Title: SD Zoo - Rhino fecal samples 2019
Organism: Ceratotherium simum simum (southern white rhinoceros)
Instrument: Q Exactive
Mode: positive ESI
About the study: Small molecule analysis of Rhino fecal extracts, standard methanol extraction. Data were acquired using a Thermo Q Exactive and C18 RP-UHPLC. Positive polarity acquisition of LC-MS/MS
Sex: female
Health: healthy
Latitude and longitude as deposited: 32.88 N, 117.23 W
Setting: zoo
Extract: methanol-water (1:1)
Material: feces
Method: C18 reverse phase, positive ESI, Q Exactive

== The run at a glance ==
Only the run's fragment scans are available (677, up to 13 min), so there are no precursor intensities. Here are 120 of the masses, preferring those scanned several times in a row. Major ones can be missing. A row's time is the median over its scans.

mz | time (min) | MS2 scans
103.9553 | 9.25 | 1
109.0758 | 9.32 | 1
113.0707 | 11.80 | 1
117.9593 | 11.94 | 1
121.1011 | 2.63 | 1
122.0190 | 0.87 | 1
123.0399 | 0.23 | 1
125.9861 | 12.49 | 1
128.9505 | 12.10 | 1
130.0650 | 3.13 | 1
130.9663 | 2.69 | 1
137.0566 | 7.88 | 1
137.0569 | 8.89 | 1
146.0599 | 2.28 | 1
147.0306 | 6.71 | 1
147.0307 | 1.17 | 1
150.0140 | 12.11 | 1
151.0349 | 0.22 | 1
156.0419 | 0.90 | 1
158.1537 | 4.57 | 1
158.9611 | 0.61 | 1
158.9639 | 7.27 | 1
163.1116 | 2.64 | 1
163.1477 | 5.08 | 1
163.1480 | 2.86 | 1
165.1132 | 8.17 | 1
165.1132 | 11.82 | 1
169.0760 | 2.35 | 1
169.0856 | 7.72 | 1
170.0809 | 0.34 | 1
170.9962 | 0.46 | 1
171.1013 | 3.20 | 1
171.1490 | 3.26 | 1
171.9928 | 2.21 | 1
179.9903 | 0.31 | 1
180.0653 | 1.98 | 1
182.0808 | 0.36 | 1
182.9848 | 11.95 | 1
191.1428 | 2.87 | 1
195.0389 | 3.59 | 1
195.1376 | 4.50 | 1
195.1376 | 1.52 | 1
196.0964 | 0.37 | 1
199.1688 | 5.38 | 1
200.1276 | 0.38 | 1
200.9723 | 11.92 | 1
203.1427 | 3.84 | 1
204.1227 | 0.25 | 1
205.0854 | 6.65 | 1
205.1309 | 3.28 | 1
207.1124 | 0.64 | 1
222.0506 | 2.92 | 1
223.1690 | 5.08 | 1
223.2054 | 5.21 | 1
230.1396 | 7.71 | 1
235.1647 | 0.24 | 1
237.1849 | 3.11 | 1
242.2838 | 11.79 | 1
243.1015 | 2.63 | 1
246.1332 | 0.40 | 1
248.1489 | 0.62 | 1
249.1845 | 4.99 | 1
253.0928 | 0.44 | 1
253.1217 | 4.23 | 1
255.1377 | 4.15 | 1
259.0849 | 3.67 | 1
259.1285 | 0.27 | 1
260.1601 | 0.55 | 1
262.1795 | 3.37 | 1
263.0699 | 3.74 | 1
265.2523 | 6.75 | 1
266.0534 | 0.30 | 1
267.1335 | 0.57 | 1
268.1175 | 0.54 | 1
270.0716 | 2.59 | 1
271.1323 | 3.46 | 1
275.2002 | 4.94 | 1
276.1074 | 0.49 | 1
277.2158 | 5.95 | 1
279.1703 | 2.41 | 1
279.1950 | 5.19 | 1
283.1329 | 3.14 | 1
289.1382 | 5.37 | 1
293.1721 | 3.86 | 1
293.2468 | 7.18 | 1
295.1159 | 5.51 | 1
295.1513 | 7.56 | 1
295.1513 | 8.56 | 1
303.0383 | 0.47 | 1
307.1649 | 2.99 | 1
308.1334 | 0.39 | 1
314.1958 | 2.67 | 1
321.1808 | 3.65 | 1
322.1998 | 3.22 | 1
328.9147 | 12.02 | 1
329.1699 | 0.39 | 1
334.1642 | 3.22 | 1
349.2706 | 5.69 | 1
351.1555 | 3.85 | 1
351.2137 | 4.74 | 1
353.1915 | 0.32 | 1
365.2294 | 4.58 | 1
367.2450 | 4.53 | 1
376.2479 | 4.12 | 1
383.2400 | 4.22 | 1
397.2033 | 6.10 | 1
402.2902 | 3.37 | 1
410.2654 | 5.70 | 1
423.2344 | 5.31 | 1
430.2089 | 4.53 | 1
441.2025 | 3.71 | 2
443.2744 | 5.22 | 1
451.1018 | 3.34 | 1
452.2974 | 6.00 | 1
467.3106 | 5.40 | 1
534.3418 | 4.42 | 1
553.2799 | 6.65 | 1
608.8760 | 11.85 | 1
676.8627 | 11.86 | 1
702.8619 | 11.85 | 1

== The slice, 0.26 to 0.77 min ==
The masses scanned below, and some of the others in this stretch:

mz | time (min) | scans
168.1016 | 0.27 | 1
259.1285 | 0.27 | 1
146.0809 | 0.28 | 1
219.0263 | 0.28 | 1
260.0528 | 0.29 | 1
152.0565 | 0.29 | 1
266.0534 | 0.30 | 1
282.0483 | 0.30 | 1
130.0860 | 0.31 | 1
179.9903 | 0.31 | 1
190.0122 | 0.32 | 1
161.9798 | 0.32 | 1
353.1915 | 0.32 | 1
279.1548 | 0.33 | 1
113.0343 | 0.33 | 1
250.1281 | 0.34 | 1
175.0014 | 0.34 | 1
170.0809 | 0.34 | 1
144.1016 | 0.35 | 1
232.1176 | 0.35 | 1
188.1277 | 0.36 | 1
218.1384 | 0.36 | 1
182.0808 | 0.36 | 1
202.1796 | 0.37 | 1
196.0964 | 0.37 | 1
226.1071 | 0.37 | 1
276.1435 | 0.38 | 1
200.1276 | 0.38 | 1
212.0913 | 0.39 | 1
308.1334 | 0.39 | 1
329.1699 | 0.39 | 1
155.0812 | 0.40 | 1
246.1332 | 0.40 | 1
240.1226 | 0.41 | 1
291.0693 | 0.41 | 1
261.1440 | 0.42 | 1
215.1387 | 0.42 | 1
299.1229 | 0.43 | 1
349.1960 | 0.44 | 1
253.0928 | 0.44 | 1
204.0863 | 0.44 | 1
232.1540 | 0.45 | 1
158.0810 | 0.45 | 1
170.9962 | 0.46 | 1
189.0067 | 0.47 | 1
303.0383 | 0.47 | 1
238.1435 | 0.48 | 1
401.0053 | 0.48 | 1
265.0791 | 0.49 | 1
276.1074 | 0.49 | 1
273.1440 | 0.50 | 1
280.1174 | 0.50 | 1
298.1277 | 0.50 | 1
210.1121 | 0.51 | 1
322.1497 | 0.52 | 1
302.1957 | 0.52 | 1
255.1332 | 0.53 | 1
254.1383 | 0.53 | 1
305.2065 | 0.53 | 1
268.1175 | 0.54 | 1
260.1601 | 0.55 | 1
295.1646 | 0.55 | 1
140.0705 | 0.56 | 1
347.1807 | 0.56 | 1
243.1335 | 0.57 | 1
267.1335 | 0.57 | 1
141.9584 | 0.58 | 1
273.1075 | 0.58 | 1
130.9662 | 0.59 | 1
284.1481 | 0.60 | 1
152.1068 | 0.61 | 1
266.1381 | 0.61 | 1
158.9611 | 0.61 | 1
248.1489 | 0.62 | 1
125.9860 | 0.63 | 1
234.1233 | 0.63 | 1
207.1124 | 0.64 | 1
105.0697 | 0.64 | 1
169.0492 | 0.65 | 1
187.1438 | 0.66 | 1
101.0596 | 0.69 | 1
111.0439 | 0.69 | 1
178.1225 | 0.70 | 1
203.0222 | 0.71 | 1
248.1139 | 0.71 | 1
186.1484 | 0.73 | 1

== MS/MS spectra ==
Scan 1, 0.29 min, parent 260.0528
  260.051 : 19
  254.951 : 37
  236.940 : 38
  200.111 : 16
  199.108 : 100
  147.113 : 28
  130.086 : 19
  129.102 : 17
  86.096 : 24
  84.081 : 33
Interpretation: Tentative composition C8H15KNO6+. This ion alone may not settle the call.

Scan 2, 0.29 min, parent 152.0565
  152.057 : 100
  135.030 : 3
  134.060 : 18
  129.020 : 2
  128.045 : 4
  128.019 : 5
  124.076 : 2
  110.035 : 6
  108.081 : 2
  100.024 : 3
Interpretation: Ion formula C5H6N5O+; adduct and structure open.

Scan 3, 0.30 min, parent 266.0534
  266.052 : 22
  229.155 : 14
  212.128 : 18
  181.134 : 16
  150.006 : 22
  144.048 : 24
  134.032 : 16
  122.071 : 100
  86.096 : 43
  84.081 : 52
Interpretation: Tentatively Deoxycytidine, N=c1ccn(C2CC(O)C(CO)O2)c(O)n1 (C9H13N3O4, [M+K]+). A better scan would help confirm this.
Candidates for C9H13N3O4 [M+K]+, with the chance of each:
Deoxycytidine, N=c1ccn(C2CC(O)C(CO)O2)c(O)n1 55%
other 45%
Annotated peaks:
m/z 266.052 C9H13KN3O4+ (precursor)
m/z 150.006 C4H5KN3O+
m/z 122.071 C6H8N3+
m/z 86.096 C5H12N+
m/z 84.081 C5H10N+

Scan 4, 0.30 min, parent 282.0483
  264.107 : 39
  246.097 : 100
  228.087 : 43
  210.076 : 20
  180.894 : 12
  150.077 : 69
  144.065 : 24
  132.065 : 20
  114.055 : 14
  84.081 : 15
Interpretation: Low-mass fragments fit 150.077 C6H8N5+, 144.065 C6H10NO3+, 132.065 C5H10NO3+, 114.055 C5H8NO2+.

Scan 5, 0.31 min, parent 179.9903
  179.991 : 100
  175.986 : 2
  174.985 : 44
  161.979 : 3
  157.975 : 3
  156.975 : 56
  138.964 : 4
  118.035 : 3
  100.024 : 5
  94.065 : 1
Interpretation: Reads as inorganic or metal-containing ion.

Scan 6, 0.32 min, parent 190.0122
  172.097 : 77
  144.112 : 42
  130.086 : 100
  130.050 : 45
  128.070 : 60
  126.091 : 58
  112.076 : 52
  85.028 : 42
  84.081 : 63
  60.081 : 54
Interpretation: Unknown.

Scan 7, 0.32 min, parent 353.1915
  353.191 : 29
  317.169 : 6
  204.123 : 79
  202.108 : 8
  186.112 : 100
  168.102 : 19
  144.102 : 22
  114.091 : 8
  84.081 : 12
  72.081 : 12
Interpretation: Ion C14H29N2O8+, likely [M+H]+ of C14H28N2O8; structure open.
Annotated peaks:
m/z 353.191 C14H29N2O8+ (precursor)
m/z 204.123 C9H18NO4+
m/z 202.108 C9H16NO4+
m/z 186.112 C9H16NO3+
m/z 168.102 C9H14NO2+
m/z 144.102 C7H14NO2+
m/z 114.091 C6H12NO+
m/z 84.081 C5H10N+
m/z 72.081 C4H10N+

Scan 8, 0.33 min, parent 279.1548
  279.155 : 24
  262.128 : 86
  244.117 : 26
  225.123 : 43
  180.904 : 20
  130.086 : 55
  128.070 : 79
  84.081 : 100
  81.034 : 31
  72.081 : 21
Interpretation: Ion C11H23N2O6+, likely [M+H]+ of C11H22N2O6; structure open.
Annotated peaks:
m/z 279.155 C11H23N2O6+ (precursor)
m/z 262.128 C11H20NO6+
m/z 244.117 C11H18NO5+
m/z 225.123 C11H17N2O3+
m/z 130.086 C6H12NO2+
m/z 128.070 C6H10NO2+
m/z 84.081 C5H10N+
m/z 81.034 C5H5O+
m/z 72.081 C4H10N+

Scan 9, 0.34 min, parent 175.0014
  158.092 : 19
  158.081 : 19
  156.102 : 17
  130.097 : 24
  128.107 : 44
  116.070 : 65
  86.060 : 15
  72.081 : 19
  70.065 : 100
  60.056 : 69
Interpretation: Unassigned.

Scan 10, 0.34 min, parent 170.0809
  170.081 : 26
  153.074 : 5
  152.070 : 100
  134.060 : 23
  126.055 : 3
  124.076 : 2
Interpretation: [M+H]+ of C8H11NO3, probably pyridoxine, Cc1ncc(CO)c(CO)c1O. Class: Pyridines and derivatives.
Candidates for C8H11NO3 [M+H]+, with the chance of each:
pyridoxine, Cc1ncc(CO)c(CO)c1O 80%
other 20%
Annotated peaks:
m/z 170.081 C8H12NO3+ (precursor)
m/z 152.070 C8H10NO2+
m/z 134.060 C8H8NO+

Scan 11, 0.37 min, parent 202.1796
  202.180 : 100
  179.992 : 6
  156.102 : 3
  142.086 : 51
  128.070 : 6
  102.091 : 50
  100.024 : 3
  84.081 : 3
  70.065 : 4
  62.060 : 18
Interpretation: Ion formula C11H24NO2+; adduct and structure open.
Annotated peaks:
m/z 202.180 C11H24NO2+ (precursor)
m/z 102.091 C5H12NO+
m/z 84.081 C5H10N+
m/z 70.065 C4H8N+
m/z 62.060 C2H8NO+

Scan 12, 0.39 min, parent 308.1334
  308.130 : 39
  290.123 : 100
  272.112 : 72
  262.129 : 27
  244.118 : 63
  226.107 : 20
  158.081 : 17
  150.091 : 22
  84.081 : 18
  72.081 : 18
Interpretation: Ion C12H22NO8+, likely [M+H]+ of C12H21NO8; structure open.
Annotated peaks:
m/z 290.123 C12H20NO7+
m/z 272.112 C12H18NO6+
m/z 262.129 C11H20NO6+
m/z 244.118 C11H18NO5+
m/z 226.107 C11H16NO4+
m/z 158.081 C7H12NO3+
m/z 150.091 C9H12NO+
m/z 84.081 C5H10N+
m/z 72.081 C4H10N+

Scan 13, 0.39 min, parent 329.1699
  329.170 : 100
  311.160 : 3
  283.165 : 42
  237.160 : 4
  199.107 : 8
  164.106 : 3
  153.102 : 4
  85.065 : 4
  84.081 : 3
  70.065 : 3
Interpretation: Tentative composition C15H25N2O6+. A better scan would help confirm this.
Annotated peaks:
m/z 329.170 C15H25N2O6+ (precursor)
m/z 311.160 C15H23N2O5+
m/z 283.165 C14H23N2O4+
m/z 237.160 C13H21N2O2+
m/z 199.107 C9H15N2O3+
m/z 164.106 C10H14NO+
m/z 153.102 C8H13N2O+
m/z 85.065 C5H9O+
m/z 84.081 C5H10N+
m/z 70.065 C4H8N+

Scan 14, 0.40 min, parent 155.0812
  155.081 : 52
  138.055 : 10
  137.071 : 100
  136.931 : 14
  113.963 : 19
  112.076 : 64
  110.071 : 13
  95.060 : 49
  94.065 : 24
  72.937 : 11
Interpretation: Ion C7H11N2O2+, likely [M+H]+ of C7H10N2O2; structure open.
Annotated peaks:
m/z 155.081 C7H11N2O2+ (precursor)
m/z 138.055 C7H8NO2+
m/z 137.071 C7H9N2O+
m/z 112.076 C6H10NO+
m/z 95.060 C5H7N2+
m/z 94.065 C6H8N+

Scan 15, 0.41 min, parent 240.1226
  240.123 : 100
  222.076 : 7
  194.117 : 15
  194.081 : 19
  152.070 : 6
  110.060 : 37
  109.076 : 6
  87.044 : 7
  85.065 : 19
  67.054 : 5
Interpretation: Ion C12H18NO4+, likely [M+H]+ of C12H17NO4; structure open.
Annotated peaks:
m/z 240.123 C12H18NO4+ (precursor)
m/z 194.117 C11H16NO2+
m/z 194.081 C10H12NO3+
m/z 152.070 C8H10NO2+
m/z 110.060 C6H8NO+
m/z 87.044 C4H7O2+
m/z 85.065 C5H9O+
m/z 67.054 C5H7+

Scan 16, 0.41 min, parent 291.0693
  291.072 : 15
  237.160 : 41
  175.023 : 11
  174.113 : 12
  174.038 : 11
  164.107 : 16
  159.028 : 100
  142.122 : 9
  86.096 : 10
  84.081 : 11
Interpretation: Tentative composition C10H12N4NaO5+.
Candidates for C10H12N4O5 [M+Na]+, with the chance of each:
Inosine, O=c1nc[nH]c2c1ncn2C1OC(CO)C(O)C1O 26%
other 74%
Annotated peaks:
m/z 291.072 C10H12N4NaO5+ (precursor)
m/z 175.023 C5H4N4NaO2+
m/z 174.038 C4H6N4O4+•
m/z 159.028 C5H4N4NaO+
m/z 84.081 C5H10N+

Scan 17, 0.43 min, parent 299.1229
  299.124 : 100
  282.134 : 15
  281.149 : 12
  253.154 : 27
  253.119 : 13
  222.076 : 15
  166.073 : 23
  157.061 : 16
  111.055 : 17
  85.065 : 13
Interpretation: Tentative composition C13H19N2O6+. This ion alone may not settle the call.
Annotated peaks:
m/z 299.124 C13H19N2O6+ (precursor)
m/z 253.119 C12H17N2O4+
m/z 222.076 C11H12NO4+
m/z 166.073 C8H10N2O2+•
m/z 157.061 C6H9N2O3+
m/z 111.055 C5H7N2O+
m/z 85.065 C5H9O+

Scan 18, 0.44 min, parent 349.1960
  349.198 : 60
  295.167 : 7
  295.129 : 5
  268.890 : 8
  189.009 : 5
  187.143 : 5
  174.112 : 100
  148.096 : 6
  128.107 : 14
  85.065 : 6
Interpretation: Ion C15H29N2O7+, likely [M+H]+ of C15H28N2O7; structure open.
Annotated peaks:
m/z 349.198 C15H29N2O7+ (precursor)
m/z 174.112 C8H16NO3+
m/z 148.096 C6H14NO3+
m/z 128.107 C7H14NO+
m/z 85.065 C5H9O+

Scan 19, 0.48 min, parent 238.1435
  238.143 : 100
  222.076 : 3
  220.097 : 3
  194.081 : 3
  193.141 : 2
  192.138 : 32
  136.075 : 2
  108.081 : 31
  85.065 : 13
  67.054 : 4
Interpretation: Ion C13H20NO3+, likely [M+H]+ of C13H19NO3; structure open.
Annotated peaks:
m/z 238.143 C13H20NO3+ (precursor)
m/z 194.081 C10H12NO3+
m/z 192.138 C12H18NO+
m/z 136.075 C8H10NO+
m/z 108.081 C7H10N+
m/z 85.065 C5H9O+
m/z 67.054 C5H7+

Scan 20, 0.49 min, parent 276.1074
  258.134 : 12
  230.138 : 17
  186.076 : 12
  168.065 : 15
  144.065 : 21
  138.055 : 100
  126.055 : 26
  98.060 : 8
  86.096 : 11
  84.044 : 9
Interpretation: Ion formula C11H18NO7+; adduct and structure open.
Candidates, with the chance of each:
CC(O)=NC1C2OCC(O2)C(O)C1OC(C)C(=O)O as [M+H]+ 18%
N-Acetylmuramic Acid, CC(=O)NC1C(O)OC(CO)C(O)C1OC(C)C(=O)O as [M+H-H2O]+ 16%
other 66%
Annotated peaks:
m/z 186.076 C8H12NO4+
m/z 168.065 C8H10NO3+
m/z 144.065 C6H10NO3+
m/z 138.055 C7H8NO2+
m/z 126.055 C6H8NO2+
m/z 98.060 C5H8NO+
m/z 86.096 C5H12N+
m/z 84.044 C4H6NO+

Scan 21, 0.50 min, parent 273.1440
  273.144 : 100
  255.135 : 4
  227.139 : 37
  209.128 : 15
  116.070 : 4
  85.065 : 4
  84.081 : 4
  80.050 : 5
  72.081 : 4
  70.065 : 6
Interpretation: Ion formula C12H21N2O5+; adduct and structure open.
Annotated peaks:
m/z 273.144 C12H21N2O5+ (precursor)
m/z 227.139 C11H19N2O3+
m/z 209.128 C11H17N2O2+
m/z 116.070 C5H10NO2+
m/z 85.065 C5H9O+
m/z 84.081 C5H10N+
m/z 80.050 C5H6N+
m/z 72.081 C4H10N+
m/z 70.065 C4H8N+

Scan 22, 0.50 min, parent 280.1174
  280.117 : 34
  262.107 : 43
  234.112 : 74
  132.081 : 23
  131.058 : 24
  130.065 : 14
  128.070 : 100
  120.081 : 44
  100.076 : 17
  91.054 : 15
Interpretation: Ion formula C14H18NO5+; adduct and structure open.
Annotated peaks:
m/z 280.117 C14H18NO5+ (precursor)
m/z 262.107 C14H16NO4+
m/z 234.112 C13H16NO3+
m/z 132.081 C9H10N+
m/z 130.065 C9H8N+
m/z 128.070 C6H10NO2+
m/z 120.081 C8H10N+
m/z 100.076 C5H10NO+
m/z 91.054 C7H7+

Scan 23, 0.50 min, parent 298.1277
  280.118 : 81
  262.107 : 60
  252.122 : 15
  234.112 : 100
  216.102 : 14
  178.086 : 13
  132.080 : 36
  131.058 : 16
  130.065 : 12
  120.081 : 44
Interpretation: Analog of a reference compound (O=CC(NC(Cc1ccccc1)C(=O)O)C(O)C(O)C(O)CO); mass difference -30.0106, -CH2O. So [M+H]+ of C14H19NO6. Treat the relationship as a lead only.
Annotated peaks:
m/z 280.118 C14H18NO5+
m/z 262.107 C14H16NO4+
m/z 252.122 C13H18NO4+
m/z 234.112 C13H16NO3+
m/z 216.102 C13H14NO2+
m/z 178.086 C10H12NO2+
m/z 132.080 C9H10N+
m/z 130.065 C9H8N+
m/z 120.081 C8H10N+

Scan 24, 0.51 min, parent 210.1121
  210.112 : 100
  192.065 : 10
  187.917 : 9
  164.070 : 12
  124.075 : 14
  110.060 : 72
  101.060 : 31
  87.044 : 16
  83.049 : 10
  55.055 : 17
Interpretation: Ion formula C11H16NO3+; adduct and structure open.
Annotated peaks:
m/z 210.112 C11H16NO3+ (precursor)
m/z 164.070 C9H10NO2+
m/z 124.075 C7H10NO+
m/z 110.060 C6H8NO+
m/z 101.060 C5H9O2+
m/z 87.044 C4H7O2+
m/z 83.049 C5H7O+
m/z 55.055 C4H7+

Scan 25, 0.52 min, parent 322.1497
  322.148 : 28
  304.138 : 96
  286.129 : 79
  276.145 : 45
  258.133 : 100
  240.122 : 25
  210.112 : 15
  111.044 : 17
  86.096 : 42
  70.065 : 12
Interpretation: Ion C13H24NO8+, likely [M+H]+ of C13H23NO8; structure open.
Annotated peaks:
m/z 322.148 C13H24NO8+ (precursor)
m/z 304.138 C13H22NO7+
m/z 286.129 C13H20NO6+
m/z 276.145 C12H22NO6+
m/z 258.133 C12H20NO5+
m/z 240.122 C12H18NO4+
m/z 210.112 C11H16NO3+
m/z 111.044 C6H7O2+
m/z 86.096 C5H12N+
m/z 70.065 C4H8N+

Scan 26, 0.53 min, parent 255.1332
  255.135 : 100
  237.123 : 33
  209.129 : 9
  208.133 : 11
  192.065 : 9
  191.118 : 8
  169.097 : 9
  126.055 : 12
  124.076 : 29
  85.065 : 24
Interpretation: Tentative composition C12H19N2O4+.
Annotated peaks:
m/z 255.135 C12H19N2O4+ (precursor)
m/z 237.123 C12H17N2O3+
m/z 192.065 C10H10NO3+
m/z 191.118 C11H15N2O+
m/z 169.097 C8H13N2O2+
m/z 126.055 C6H8NO2+
m/z 124.076 C7H10NO+
m/z 85.065 C5H9O+

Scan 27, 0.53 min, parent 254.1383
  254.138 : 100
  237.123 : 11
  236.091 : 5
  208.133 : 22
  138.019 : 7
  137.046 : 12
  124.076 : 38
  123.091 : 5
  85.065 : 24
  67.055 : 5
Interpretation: Ion formula C13H20NO4+; adduct and structure open.
Annotated peaks:
m/z 254.138 C13H20NO4+ (precursor)
m/z 208.133 C12H18NO2+
m/z 138.019 C6H4NO3+
m/z 124.076 C7H10NO+
m/z 85.065 C5H9O+
m/z 67.055 C5H7+

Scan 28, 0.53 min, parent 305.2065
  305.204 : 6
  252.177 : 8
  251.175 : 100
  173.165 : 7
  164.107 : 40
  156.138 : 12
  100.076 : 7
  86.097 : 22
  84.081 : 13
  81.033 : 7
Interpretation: Losses from the precursor: 3 H2O to 251.175. Candidate ion formulas, none certain: C14H29N2O5+ 0.54. Assuming C14H29N2O5+: fragment formulas: 251.175 C14H23N2O2+, 173.165 C9H21N2O+, 164.107 C10H14NO+, 156.138 C9H18NO+, 100.076 C5H10NO+, 86.097 C5H12N+, 84.081 C5H10N+, 81.033 C5H5O+.

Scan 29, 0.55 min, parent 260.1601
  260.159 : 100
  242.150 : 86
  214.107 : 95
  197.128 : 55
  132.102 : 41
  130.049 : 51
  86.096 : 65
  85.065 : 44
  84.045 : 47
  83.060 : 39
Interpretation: Ion C11H22N3O4+, likely [M+H]+ of C11H21N3O4; structure open.
Candidates for C11H21N3O4 [M+H]+, with the chance of each:
Gln-Ile, CCC(C)C(NC(=O)C(N)CCC(N)=O)C(=O)O 7%
Gln-Leu, CC(C)CC(NC(=O)C(N)CCC(N)=O)C(=O)O 6%
other 87%
Annotated peaks:
m/z 260.159 C11H22N3O4+ (precursor)
m/z 242.150 C11H20N3O3+
m/z 214.107 C10H16NO4+
m/z 197.128 C10H17N2O2+
m/z 132.102 C6H14NO2+
m/z 130.049 C5H8NO3+
m/z 86.096 C5H12N+
m/z 85.065 C5H9O+
m/z 84.045 C4H6NO+
m/z 83.060 C4H7N2+

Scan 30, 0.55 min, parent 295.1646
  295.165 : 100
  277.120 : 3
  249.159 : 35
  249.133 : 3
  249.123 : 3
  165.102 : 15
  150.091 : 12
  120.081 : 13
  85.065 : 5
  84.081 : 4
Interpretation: Ion C15H23N2O4+, likely [M+H]+ of C15H22N2O4; structure open.
Candidates for C15H22N2O4 [M+H]+, with the chance of each:
CC(C)C(NC(=O)C(O)C(N)Cc1ccccc1)C(=O)O 15%
CC(O)C(C)C(N)C(=O)NC(Cc1ccccc1)C(=O)O 4%
other 81%
Annotated peaks:
m/z 295.165 C15H23N2O4+ (precursor)
m/z 249.159 C14H21N2O2+
m/z 249.123 C13H17N2O3+
m/z 165.102 C9H13N2O+
m/z 150.091 C9H12NO+
m/z 120.081 C8H10N+
m/z 85.065 C5H9O+
m/z 84.081 C5H10N+

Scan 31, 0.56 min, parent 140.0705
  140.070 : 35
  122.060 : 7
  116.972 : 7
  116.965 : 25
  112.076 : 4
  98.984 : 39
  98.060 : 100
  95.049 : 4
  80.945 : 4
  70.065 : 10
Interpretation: Ion formula C7H10NO2+; adduct and structure open.
Annotated peaks:
m/z 140.070 C7H10NO2+ (precursor)
m/z 122.060 C7H8NO+
m/z 112.076 C6H10NO+
m/z 98.060 C5H8NO+
m/z 95.049 C6H7O+
m/z 70.065 C4H8N+

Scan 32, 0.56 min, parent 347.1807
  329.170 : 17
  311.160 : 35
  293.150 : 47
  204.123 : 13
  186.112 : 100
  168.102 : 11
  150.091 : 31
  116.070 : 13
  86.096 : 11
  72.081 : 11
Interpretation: Ion C15H27N2O7+, likely [M+H]+ of C15H26N2O7; structure open.
Annotated peaks:
m/z 329.170 C15H25N2O6+
m/z 311.160 C15H23N2O5+
m/z 293.150 C15H21N2O4+
m/z 204.123 C9H18NO4+
m/z 186.112 C9H16NO3+
m/z 168.102 C9H14NO2+
m/z 150.091 C9H12NO+
m/z 116.070 C5H10NO2+
m/z 86.096 C5H12N+
m/z 72.081 C4H10N+

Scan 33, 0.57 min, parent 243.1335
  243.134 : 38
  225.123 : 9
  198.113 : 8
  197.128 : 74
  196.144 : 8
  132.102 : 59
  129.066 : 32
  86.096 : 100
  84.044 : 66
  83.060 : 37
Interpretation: Appears at about the same time as scan 29, and together they fit one molecule, C11H21N3O4, as [M+H]+ there and [M+H-NH3]+ here. The ion is then C11H19N2O4+.
Annotated peaks:
m/z 243.134 C11H19N2O4+ (precursor)
m/z 225.123 C11H17N2O3+
m/z 198.113 C10H16NO3+
m/z 197.128 C10H17N2O2+
m/z 132.102 C6H14NO2+
m/z 129.066 C5H9N2O2+
m/z 86.096 C5H12N+
m/z 84.044 C4H6NO+
m/z 83.060 C4H7N2+

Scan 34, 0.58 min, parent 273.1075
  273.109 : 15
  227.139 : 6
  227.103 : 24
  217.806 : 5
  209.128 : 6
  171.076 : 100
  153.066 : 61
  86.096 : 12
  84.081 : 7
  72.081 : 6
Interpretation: Ion C11H17N2O6+, likely [M+H]+ of C11H16N2O6; structure open.
Annotated peaks:
m/z 273.109 C11H17N2O6+ (precursor)
m/z 227.103 C10H15N2O4+
m/z 171.076 C7H11N2O3+
m/z 153.066 C7H9N2O2+
m/z 86.096 C5H12N+
m/z 84.081 C5H10N+
m/z 72.081 C4H10N+

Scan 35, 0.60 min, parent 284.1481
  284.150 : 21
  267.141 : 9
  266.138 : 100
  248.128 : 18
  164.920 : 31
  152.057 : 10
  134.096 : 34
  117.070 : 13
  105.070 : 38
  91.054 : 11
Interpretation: Ion C14H22NO5+, likely [M+H]+ of C14H21NO5; structure open.
Candidates for C14H21NO5 [M+H]+, with the chance of each:
3,4,5,6-tetrahydroxy-2-(2-phenylethylamino)hexanal, O=CC(NCCc1ccccc1)C(O)C(O)C(O)CO 14%
OCC1OC(O)(CNCCc2ccccc2)C(O)C1O (in silico) 5%
OC1COC(O)(CNCCc2ccccc2)C(O)C1O (in silico) 5%
OCC1(O)OC(CNCCc2ccccc2)C(O)C1O 3%
other 73%
Annotated peaks:
m/z 284.150 C14H22NO5+ (precursor)
m/z 266.138 C14H20NO4+
m/z 248.128 C14H18NO3+
m/z 134.096 C9H12N+
m/z 117.070 C9H9+
m/z 105.070 C8H9+
m/z 91.054 C7H7+

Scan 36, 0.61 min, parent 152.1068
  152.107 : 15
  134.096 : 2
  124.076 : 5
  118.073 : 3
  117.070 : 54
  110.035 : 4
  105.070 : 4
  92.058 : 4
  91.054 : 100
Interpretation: Ion formula C9H14NO+; adduct and structure open.
Annotated peaks:
m/z 152.107 C9H14NO+ (precursor)
m/z 124.076 C7H10NO+
m/z 117.070 C9H9+
m/z 91.054 C7H7+

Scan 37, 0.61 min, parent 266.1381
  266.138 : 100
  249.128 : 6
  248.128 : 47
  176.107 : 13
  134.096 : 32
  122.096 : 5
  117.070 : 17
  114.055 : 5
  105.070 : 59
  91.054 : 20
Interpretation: Appears at about the same time as scan 35, and together they fit one molecule, C14H21NO5, as [M+H]+ there and [M+H-H2O]+ here. That would make the ion C14H20NO4+.
Annotated peaks:
m/z 266.138 C14H20NO4+ (precursor)
m/z 248.128 C14H18NO3+
m/z 176.107 C11H14NO+
m/z 134.096 C9H12N+
m/z 122.096 C8H12N+
m/z 117.070 C9H9+
m/z 114.055 C5H8NO2+
m/z 105.070 C8H9+
m/z 91.054 C7H7+

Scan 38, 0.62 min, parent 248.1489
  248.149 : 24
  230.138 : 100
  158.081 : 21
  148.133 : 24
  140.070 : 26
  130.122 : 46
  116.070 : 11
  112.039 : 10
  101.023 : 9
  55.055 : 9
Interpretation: Ion C11H22NO5+, likely [M+H]+ of C11H21NO5; structure open.
Candidates for C11H21NO5 [M+H]+, with the chance of each:
O=C(O)CCC(=O)N(CCCO)CCCCO (in silico) 19%
other 81%
Annotated peaks:
m/z 248.149 C11H22NO5+ (precursor)
m/z 230.138 C11H20NO4+
m/z 158.081 C7H12NO3+
m/z 148.133 C7H18NO2+
m/z 130.122 C7H16NO+
m/z 116.070 C5H10NO2+
m/z 112.039 C5H6NO2+
m/z 101.023 C4H5O3+
m/z 55.055 C4H7+

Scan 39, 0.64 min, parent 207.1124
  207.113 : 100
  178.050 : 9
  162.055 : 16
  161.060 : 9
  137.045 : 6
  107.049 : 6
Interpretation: Ion C11H15N2O2+, likely [M+H]+ of C11H14N2O2; structure open.
Annotated peaks:
m/z 207.113 C11H15N2O2+ (precursor)
m/z 162.055 C9H8NO2+
m/z 161.060 C10H9O2+
m/z 107.049 C7H7O+

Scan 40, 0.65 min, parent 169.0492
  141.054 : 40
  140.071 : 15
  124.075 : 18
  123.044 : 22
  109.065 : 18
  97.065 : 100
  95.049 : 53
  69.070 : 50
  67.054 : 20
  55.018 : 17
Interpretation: Precursor ion composition C8H9O4+; no structure assigned.
Annotated peaks:
m/z 141.054 C7H9O3+
m/z 123.044 C7H7O2+
m/z 97.065 C6H9O+
m/z 95.049 C6H7O+
m/z 69.070 C5H9+
m/z 67.054 C5H7+
m/z 55.018 C3H3O+

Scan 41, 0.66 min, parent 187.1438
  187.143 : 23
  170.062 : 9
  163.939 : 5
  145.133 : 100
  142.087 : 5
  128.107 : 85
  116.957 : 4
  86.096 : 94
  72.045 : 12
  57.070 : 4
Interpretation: Best structure, with high confidence: N-(5-acetamidopentyl)acetamide, CC(=O)NCCCCCNC(C)=O (C9H18N2O2, [M+H]+). Class: Carboxylic acids and derivatives.
Candidates for C9H18N2O2 [M+H]+, with the chance of each:
N-(5-acetamidopentyl)acetamide, CC(=O)NCCCCCNC(C)=O 99%
other 1%
Annotated peaks:
m/z 187.143 C9H19N2O2+ (precursor)
m/z 145.133 C7H17N2O+
m/z 142.087 C7H12NO2+
m/z 128.107 C7H14NO+ from *CCCCCNC(C)=O
m/z 86.096 C5H12N+
m/z 72.045 C3H6NO+
m/z 57.070 C4H9+

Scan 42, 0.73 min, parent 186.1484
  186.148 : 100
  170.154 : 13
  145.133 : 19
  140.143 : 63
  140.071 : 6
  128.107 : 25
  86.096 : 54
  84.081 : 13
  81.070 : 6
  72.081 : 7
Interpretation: Ion C10H20NO2+, likely [M+H]+ of C10H19NO2; structure open.
Annotated peaks:
m/z 186.148 C10H20NO2+ (precursor)
m/z 140.143 C9H18N+
m/z 128.107 C7H14NO+
m/z 86.096 C5H12N+
m/z 84.081 C5H10N+
m/z 81.070 C6H9+
m/z 72.081 C4H10N+

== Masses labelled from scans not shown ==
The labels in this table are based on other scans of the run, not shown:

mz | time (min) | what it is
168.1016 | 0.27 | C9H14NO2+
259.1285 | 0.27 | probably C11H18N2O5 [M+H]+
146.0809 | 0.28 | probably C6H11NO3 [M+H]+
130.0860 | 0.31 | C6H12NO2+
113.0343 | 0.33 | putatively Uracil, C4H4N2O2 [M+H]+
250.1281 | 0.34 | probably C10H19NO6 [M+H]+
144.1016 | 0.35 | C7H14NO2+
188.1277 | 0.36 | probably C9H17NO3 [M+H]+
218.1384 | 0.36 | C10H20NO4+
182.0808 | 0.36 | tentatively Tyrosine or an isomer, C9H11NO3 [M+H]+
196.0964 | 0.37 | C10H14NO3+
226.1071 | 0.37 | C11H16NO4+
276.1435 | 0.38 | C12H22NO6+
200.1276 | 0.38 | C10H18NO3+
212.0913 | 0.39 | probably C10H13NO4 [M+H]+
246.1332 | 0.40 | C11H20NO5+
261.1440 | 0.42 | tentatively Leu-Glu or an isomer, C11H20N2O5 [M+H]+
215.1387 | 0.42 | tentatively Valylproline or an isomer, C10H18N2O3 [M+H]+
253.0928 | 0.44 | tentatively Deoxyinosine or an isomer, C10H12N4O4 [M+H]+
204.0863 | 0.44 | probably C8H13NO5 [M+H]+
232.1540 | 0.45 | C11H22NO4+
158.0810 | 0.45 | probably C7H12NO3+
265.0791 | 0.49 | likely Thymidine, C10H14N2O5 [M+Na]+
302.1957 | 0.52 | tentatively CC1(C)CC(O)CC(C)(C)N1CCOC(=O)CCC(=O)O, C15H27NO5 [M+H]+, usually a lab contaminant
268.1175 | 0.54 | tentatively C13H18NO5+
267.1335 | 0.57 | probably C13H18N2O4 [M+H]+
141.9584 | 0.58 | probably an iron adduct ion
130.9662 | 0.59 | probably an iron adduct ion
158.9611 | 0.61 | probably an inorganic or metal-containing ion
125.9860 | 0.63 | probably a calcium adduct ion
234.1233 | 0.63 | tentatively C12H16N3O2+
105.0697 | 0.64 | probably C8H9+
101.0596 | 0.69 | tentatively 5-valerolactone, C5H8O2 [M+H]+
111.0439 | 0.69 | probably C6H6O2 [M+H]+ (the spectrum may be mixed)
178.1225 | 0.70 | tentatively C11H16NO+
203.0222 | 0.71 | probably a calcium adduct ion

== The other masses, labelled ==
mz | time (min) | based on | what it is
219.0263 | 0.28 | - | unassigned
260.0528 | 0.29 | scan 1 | tentatively C8H15KNO6+
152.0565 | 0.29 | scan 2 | probably C5H6N5O+
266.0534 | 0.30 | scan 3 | tentatively Deoxycytidine, C9H13N3O4 [M+K]+
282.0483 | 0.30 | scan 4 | unassigned
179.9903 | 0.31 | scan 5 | probably an inorganic or metal-containing ion
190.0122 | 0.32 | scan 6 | unassigned
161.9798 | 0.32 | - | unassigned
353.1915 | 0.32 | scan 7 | probably C14H28N2O8 [M+H]+
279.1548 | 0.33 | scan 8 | probably C11H22N2O6 [M+H]+
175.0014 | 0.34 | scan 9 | unassigned
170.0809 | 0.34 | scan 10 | likely pyridoxine, C8H11NO3 [M+H]+
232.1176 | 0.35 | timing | probably [M+H-H2O]+ of the molecule that gives 250.1281 (C10H19NO6)
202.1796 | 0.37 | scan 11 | C11H24NO2+
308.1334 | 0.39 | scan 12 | probably C12H21NO8 [M+H]+
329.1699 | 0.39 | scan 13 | tentatively C15H25N2O6+
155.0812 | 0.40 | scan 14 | probably C7H10N2O2 [M+H]+
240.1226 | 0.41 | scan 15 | probably C12H17NO4 [M+H]+
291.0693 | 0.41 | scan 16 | tentatively C10H12N4NaO5+
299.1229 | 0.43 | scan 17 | tentatively C13H19N2O6+
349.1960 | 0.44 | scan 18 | probably C15H28N2O7 [M+H]+
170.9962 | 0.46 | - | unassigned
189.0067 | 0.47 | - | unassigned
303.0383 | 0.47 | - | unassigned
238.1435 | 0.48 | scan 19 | probably C13H19NO3 [M+H]+
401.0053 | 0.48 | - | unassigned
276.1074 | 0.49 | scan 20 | C11H18NO7+
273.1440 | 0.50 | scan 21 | C12H21N2O5+
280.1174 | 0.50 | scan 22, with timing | probably [M+H-H2O]+ of the molecule that gives 298.1277 (C14H19NO6)
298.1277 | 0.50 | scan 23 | probably C14H19NO6 [M+H]+
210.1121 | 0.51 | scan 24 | C11H16NO3+
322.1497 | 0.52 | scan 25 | probably C13H23NO8 [M+H]+
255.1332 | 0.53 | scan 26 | tentatively C12H19N2O4+
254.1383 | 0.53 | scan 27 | C13H20NO4+
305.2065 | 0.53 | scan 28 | unassigned
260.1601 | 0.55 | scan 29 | probably C11H21N3O4 [M+H]+
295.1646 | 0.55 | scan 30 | probably C15H22N2O4 [M+H]+
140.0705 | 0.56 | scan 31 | C7H10NO2+
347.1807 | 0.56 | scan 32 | probably C15H26N2O7 [M+H]+
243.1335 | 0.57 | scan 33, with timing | probably [M+H-NH3]+ of the molecule that gives 260.1601 (C11H21N3O4)
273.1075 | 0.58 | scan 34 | probably C11H16N2O6 [M+H]+
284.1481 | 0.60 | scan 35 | probably C14H21NO5 [M+H]+
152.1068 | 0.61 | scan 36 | C9H14NO+
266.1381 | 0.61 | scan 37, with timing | probably [M+H-H2O]+ of the molecule that gives 284.1481 (C14H21NO5)
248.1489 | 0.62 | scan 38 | probably C11H21NO5 [M+H]+
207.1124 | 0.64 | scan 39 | probably C11H14N2O2 [M+H]+
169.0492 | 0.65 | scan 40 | C8H9O4+
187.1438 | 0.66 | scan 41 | N-(5-acetamidopentyl)acetamide, C9H18N2O2 [M+H]+
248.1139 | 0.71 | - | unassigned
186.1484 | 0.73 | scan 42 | probably C10H19NO2 [M+H]+

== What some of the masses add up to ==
- At 0.34 min, 2 masses probably come from one molecule, C10H19NO6: 250.1281 [M+H]+ and 232.1176 [M+H-H2O]+.
- At 0.50 min, 2 masses probably come from one molecule, C14H19NO6: 298.1277 [M+H]+ and 280.1174 [M+H-H2O]+.
- At 0.55 min, 2 masses probably come from one molecule, C11H21N3O4: 260.1601 [M+H]+ and 243.1335 [M+H-NH3]+.
- At 0.60 min, 2 masses probably come from one molecule, C14H21NO5: 284.1481 [M+H]+ and 266.1381 [M+H-H2O]+.